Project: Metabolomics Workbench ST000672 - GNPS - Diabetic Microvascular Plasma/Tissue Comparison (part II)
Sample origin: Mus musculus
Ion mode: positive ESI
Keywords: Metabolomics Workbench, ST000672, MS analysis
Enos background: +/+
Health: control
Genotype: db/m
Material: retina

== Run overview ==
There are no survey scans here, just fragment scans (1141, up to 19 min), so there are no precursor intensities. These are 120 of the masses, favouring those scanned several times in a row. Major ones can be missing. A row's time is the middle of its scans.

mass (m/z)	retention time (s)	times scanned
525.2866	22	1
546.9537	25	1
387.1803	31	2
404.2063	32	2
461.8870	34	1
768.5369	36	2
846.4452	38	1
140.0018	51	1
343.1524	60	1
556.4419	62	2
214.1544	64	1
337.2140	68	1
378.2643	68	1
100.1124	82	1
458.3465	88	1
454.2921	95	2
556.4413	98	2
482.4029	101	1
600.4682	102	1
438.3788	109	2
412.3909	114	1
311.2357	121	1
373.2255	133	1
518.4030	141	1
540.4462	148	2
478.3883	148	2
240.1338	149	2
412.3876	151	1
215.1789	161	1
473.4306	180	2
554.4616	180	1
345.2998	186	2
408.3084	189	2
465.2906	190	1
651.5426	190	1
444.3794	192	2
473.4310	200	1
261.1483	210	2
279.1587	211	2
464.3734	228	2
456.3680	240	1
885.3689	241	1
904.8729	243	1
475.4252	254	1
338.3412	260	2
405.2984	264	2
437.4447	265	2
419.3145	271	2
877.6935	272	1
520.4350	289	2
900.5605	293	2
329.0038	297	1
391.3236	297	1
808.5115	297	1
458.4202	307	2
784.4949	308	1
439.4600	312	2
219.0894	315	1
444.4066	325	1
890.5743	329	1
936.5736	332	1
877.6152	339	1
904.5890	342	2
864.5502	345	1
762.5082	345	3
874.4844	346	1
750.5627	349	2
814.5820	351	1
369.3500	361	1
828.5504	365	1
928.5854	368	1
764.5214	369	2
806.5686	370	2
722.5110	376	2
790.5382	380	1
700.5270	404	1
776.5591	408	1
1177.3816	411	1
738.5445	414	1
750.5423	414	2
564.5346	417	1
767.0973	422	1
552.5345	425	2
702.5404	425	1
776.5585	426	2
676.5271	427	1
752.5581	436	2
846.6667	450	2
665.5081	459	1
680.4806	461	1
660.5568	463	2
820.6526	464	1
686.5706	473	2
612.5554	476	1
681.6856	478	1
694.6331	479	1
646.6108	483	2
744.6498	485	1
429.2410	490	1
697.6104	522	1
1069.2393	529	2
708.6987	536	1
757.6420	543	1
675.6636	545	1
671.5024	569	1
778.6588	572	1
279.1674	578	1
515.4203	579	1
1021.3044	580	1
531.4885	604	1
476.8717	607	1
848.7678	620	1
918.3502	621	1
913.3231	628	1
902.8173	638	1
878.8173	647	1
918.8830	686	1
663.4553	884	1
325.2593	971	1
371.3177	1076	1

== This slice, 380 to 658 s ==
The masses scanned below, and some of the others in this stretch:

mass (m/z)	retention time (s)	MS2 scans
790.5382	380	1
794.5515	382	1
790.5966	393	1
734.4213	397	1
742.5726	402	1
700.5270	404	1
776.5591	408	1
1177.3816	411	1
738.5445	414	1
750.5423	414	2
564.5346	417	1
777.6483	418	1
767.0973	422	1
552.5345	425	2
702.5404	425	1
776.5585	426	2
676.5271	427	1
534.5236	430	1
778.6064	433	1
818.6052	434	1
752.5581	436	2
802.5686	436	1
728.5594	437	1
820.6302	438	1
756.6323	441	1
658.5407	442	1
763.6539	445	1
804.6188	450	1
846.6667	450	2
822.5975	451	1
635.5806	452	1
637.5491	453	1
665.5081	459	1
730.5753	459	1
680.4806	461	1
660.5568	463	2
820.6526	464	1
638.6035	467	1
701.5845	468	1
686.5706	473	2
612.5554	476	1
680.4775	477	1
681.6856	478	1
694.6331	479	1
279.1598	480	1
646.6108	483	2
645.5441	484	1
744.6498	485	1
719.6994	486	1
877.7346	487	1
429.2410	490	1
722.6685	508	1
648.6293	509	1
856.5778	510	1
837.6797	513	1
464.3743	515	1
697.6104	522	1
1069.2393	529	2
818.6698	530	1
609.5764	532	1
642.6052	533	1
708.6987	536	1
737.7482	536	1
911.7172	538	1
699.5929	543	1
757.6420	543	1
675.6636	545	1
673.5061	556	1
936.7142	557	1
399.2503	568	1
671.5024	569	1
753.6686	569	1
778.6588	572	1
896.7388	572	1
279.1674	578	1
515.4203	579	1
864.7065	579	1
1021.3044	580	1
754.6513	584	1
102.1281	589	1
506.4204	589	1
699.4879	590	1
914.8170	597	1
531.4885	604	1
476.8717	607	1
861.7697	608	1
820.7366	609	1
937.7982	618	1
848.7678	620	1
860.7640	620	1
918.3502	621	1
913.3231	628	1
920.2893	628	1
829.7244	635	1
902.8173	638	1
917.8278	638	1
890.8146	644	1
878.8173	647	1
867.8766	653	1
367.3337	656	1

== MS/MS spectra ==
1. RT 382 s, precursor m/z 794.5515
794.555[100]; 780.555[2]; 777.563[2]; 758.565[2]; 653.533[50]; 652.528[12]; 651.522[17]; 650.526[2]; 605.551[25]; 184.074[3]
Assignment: Tentative composition C41H81NO11P+. (p = 0.54).
Peak assignments: 184.074 C5H15NO4P+; 605.551 C39H73O4+; 650.526 C39H73NO4P+; 651.522 C39H71O7+; 652.528 C35H75NO7P+; 653.533 C39H73O7+; 794.555 C41H81NO11P+ precursor

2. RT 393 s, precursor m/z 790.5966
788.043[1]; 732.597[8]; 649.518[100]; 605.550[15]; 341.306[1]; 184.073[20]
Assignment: A weak lead: PS O-37:1, C43H84NO9P, [M+H]+. (p = 0.68).
Peak assignments: 184.073 C5H15NO4P+; 605.550 C39H73O4+; 649.518 C36H74O7P+

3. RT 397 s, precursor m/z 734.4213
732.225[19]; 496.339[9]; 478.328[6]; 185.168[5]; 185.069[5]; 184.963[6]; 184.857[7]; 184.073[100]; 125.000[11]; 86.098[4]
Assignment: Ranked ion formulas (unconfirmed): C36H65NO12P+, score 0.15; C34H66NNaO12P+, score 0.14.

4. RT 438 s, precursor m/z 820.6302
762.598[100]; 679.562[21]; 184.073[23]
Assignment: A weak lead: HexCer 40:2;O3, C46H87NO9, [M+Na]+. This ion alone may not settle the call. (p = 0.56)

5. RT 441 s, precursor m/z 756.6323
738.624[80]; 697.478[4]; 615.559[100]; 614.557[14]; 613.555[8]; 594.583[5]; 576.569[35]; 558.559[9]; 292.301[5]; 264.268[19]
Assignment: Lipid HexCer 38:1;O2 (C44H85NO8, [M+H]+); chains and positions are not fixed. (p = 0.96).
Peak assignments: 264.268 C18H34N+; 292.301 C20H38N+; 558.559 C38H72NO+; 576.569 C38H74NO2+; 594.583 C38H76NO3+; 613.555 C41H73O3+; 615.559 C37H75O6+; 738.624 C44H84NO7+

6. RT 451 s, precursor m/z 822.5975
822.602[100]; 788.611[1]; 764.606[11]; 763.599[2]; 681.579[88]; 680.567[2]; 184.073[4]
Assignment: Fragments are those of a phosphatidylethanolamine. Mass fits PE 42:5, C47H84NO8P, as [M+H]+.

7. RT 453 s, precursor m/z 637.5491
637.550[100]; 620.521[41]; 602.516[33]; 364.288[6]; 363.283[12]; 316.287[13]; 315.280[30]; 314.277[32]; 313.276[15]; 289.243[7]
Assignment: Precursor loses NH3 to 620.521, H2O + NH3 to 602.516.

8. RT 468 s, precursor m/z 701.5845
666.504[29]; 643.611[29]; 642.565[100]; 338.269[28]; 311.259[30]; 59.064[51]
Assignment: Tentative composition C43H77N2O5+. This ion alone may not settle the call.

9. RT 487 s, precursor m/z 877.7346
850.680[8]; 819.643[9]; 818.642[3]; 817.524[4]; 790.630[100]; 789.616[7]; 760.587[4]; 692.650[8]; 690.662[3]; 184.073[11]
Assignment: Likely the lipid PC 41:0 (C49H98NO8P, [M+NH4]+). (p = 0.73).
Peak assignments: 184.073 C5H15NO4P+; 790.630 C44H89NO8P+

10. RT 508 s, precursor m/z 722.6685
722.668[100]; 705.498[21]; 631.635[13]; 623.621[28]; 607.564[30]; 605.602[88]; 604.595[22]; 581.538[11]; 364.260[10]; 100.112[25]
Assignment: Fragments with one fitting formula: 100.112 C6H14N+. Ranked ion formulas (unconfirmed): C45H88NO5+, score 0.21.

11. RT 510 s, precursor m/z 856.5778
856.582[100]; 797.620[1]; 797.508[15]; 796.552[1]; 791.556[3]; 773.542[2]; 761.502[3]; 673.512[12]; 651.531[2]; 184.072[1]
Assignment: C48H84NNaO8P+; most likely C48H84NO8P as [M+Na]+. No structure assigned. (p = 0.85). Likely class: Glycerophospholipids.
Peak assignments: 773.542 C44H79NaO7P+; 797.508 C45H75NaO8P+; 856.582 C48H84NNaO8P+ precursor

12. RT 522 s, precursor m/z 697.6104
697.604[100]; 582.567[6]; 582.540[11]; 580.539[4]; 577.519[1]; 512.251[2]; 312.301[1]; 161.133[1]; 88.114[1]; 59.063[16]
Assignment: Tentative composition C41H81N2O6+. This ion alone may not settle the call. (p = 0.85).
Peak assignments: 582.540 C40H70O2+•; 697.604 C41H81N2O6+ precursor

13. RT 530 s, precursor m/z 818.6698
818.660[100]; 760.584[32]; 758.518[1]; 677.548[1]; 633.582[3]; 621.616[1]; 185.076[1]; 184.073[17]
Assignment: A weak lead: PC 38:0, C46H92NO8P, [M+H]+. (p = 0.64).
Peak assignments: 184.073 C5H15NO4P+; 633.582 C41H77O4+; 760.584 C42H83NO8P+; 818.660 C46H93NO8P+ precursor

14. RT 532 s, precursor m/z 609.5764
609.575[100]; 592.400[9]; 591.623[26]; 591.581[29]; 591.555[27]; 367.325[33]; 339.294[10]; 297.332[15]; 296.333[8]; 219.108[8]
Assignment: No annotation.

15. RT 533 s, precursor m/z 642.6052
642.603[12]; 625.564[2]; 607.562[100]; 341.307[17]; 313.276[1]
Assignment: Composition C39H80NO5+; not identified further. This scan alone may not settle the call.

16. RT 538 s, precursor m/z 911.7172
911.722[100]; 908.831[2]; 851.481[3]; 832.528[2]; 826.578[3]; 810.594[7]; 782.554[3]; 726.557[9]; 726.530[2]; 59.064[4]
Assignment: Tentative composition C52H100N2O8P+. This ion alone may not settle the call.

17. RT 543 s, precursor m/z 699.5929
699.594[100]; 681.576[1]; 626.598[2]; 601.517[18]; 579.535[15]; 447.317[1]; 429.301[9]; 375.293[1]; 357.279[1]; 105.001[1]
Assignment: Likely inorganic or metal-containing ion. (p = 0.80)

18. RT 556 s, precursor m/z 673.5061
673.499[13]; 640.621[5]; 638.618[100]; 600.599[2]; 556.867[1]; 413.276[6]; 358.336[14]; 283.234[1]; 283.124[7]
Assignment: Likely inorganic or metal-containing ion. (p = 0.80)

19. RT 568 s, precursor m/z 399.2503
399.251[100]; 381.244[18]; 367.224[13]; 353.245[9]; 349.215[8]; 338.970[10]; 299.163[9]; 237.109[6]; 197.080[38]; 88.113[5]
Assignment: Tentative composition C18H40O7P+. This spectrum alone may not be enough to confirm it. (p = 0.65).
Ranked candidates for C18H39O7P [M+H]+: 0.52 Tri(butoxyethyl)phosphate, CCCCOCCOP(=O)(OCCOCCCC)OCCOCCCC; 0.48 none of these
Peak assignments: 197.080 C10H13O4+; 299.163 C12H28O6P+; 349.215 C17H34O5P+; 353.245 C17H38O5P+; 367.224 C17H36O6P+; 399.251 C18H40O7P+ precursor

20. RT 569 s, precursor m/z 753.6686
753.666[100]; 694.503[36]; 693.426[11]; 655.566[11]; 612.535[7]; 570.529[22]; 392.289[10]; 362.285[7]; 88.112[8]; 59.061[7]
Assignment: Tentative composition C45H89N2O6+. This ion alone may not settle the call.

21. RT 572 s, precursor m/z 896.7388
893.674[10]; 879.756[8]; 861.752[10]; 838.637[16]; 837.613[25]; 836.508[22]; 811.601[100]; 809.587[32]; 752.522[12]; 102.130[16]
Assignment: Not annotated.

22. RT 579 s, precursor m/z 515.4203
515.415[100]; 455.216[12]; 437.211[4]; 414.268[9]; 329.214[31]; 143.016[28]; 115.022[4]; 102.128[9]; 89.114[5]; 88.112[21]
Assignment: Fragments with one fitting formula: 102.128 C6H16N+, 88.112 C5H14N+.

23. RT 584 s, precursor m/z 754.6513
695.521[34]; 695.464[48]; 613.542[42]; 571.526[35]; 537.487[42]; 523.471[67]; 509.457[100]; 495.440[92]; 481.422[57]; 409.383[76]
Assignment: No annotation.

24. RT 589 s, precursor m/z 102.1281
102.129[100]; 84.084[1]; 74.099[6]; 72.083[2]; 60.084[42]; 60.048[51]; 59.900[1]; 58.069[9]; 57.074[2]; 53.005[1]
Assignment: Tentative composition C6H16N+.

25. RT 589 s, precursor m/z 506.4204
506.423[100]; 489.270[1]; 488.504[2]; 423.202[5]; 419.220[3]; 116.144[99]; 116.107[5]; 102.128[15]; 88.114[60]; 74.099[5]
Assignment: Fragments with one fitting formula: 116.144 C7H18N+, 102.128 C6H16N+.

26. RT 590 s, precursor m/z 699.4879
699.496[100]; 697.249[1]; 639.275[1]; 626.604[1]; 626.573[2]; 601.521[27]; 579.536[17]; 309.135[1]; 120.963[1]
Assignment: C37H73NaO8P+; most likely C37H73O8P as [M+Na]+. No structure assigned. (p = 0.79). Likely class: Glycerophospholipids.
Peak assignments: 579.536 C35H72NaO4+; 601.521 C37H70NaO4+; 699.496 C37H73NaO8P+ precursor

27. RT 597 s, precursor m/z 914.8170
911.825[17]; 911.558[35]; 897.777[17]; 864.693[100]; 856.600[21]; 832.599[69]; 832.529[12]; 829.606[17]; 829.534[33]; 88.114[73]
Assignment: Tentative composition C58H108NO6+.

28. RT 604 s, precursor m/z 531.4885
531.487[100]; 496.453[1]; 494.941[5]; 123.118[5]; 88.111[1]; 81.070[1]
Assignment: Precursor loses H2O + NH3 to 496.453. Fragments with one fitting formula: 123.118 C9H15+, 88.111 C5H14N+, 81.070 C6H9+.

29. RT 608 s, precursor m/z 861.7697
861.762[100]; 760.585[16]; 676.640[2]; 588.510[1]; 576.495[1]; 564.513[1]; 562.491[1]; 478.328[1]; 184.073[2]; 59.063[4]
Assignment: Tentative composition C53H101N2O6+. This ion alone may not settle the call.

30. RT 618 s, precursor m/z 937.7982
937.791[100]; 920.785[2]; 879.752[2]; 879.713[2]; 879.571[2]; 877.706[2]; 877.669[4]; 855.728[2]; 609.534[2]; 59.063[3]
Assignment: Composition C59H105N2O6+; not identified further. This ion alone may not settle the call.

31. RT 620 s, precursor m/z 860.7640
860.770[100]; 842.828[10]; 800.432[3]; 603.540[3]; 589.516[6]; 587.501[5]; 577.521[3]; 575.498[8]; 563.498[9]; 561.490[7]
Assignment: Composition C54H102NO6+; not identified further.

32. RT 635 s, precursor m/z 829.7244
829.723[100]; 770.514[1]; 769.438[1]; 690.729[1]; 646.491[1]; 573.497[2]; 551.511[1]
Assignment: Tentative composition C53H97O6+.

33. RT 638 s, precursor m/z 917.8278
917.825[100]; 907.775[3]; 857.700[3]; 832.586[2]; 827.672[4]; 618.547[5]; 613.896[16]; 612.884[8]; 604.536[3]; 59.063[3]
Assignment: Composition C57H109N2O6+; not identified further. This ion alone may not settle the call.

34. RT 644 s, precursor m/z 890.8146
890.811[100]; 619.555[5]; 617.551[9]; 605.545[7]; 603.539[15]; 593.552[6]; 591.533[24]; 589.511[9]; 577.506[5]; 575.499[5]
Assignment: Composition C56H108NO6+; not identified further. (p = 1.00). Likely class: Glycerolipids.
Peak assignments: 577.506 C36H67NO4+•; 591.533 C38H71O4+; 593.552 C38H73O4+; 603.539 C39H71O4+; 617.551 C40H73O4+; 619.555 C39H73NO4+•; 890.811 C56H108NO6+ precursor

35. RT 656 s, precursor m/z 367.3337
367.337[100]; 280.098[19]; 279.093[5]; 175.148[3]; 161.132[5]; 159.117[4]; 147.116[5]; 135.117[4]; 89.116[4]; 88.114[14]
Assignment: Fragments with one fitting formula: 161.132 C12H17+, 159.117 C12H15+, 135.117 C10H15+.

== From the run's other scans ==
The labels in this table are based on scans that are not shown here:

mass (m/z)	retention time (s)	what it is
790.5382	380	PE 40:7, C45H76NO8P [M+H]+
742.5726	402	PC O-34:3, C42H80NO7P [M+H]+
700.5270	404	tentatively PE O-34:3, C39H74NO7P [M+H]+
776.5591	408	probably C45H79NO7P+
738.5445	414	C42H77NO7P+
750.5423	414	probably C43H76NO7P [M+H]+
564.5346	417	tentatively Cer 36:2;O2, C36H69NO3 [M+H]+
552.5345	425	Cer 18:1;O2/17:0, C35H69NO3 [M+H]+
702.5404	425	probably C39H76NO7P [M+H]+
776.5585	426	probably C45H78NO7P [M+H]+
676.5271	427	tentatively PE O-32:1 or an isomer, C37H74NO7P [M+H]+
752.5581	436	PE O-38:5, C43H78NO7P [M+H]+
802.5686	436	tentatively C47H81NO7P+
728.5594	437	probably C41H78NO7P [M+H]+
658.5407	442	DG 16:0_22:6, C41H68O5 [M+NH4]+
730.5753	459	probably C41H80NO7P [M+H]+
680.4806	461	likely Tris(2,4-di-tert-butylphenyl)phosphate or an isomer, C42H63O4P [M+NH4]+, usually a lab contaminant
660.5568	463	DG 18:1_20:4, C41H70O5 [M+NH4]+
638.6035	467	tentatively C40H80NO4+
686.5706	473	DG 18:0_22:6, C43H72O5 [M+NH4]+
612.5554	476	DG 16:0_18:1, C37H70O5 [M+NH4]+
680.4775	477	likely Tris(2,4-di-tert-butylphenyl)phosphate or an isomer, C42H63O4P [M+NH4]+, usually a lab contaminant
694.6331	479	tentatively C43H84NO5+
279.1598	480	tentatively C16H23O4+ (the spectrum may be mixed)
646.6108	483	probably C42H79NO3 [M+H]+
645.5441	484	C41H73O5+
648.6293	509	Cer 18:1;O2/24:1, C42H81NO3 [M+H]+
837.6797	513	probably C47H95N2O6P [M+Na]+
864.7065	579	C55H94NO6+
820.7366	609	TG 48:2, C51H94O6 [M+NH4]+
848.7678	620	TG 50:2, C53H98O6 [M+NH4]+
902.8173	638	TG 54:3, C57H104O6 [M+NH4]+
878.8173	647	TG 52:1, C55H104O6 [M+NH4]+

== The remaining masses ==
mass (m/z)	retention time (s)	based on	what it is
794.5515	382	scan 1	tentatively C41H81NO11P+
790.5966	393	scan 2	tentatively PS O-37:1, C43H84NO9P [M+H]+
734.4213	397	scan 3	no label
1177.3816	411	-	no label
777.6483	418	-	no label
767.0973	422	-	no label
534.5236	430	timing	probably [M+H-H2O]+ of the molecule that gives 552.5345 (Cer 18:1;O2/17:0)
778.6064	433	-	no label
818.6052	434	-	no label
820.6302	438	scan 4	tentatively HexCer 40:2;O3, C46H87NO9 [M+Na]+
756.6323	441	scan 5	HexCer 38:1;O2, C44H85NO8 [M+H]+
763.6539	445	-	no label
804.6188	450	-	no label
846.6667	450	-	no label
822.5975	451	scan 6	PE 42:5, C47H84NO8P [M+H]+
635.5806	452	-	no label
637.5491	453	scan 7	no label
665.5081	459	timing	probably [M+Na]+ of the molecule that gives 660.5568 (DG 18:1_20:4)
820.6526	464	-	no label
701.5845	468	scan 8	tentatively C43H77N2O5+
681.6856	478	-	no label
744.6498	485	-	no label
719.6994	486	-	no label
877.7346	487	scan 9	likely PC 41:0, C49H98NO8P [M+NH4]+
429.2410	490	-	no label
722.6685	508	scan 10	no label
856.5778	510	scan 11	probably C48H84NO8P [M+Na]+
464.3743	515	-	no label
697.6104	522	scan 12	tentatively C41H81N2O6+
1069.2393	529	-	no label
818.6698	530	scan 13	tentatively PC 38:0, C46H92NO8P [M+H]+
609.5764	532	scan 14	no label
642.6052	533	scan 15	probably C39H80NO5+
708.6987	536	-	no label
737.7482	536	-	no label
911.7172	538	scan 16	tentatively C52H100N2O8P+
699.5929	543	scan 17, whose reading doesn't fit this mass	no label
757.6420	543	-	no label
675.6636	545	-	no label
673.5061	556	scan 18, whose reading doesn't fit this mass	no label
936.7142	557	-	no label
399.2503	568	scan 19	tentatively C18H40O7P+
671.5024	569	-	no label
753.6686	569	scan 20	tentatively C45H89N2O6+
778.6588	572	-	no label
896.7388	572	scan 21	no label
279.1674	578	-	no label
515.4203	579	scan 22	no label
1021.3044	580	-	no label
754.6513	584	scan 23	no label
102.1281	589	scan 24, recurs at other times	tentatively C6H16N+ (perhaps background, or a peak's tail)
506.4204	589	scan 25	no label
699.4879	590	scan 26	probably C37H73O8P [M+Na]+
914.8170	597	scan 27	tentatively C58H108NO6+
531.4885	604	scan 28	no label
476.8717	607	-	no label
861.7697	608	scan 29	tentatively C53H101N2O6+
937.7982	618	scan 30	probably C59H105N2O6+
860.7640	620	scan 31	probably C54H102NO6+
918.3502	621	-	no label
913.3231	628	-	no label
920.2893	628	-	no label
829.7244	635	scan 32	tentatively C53H97O6+
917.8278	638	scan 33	probably C57H109N2O6+
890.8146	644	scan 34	C56H108NO6+
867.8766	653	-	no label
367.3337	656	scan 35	no label

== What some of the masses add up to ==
- At 425 s, 2 masses probably come from one molecule, Cer 18:1;O2/17:0 (C35H69NO3): 552.5345 [M+H]+ and 534.5236 [M+H-H2O]+.
- At 463 s, 2 masses probably come from one molecule, DG 18:1_20:4 (C41H70O5): 660.5568 [M+NH4]+ and 665.5081 [M+Na]+.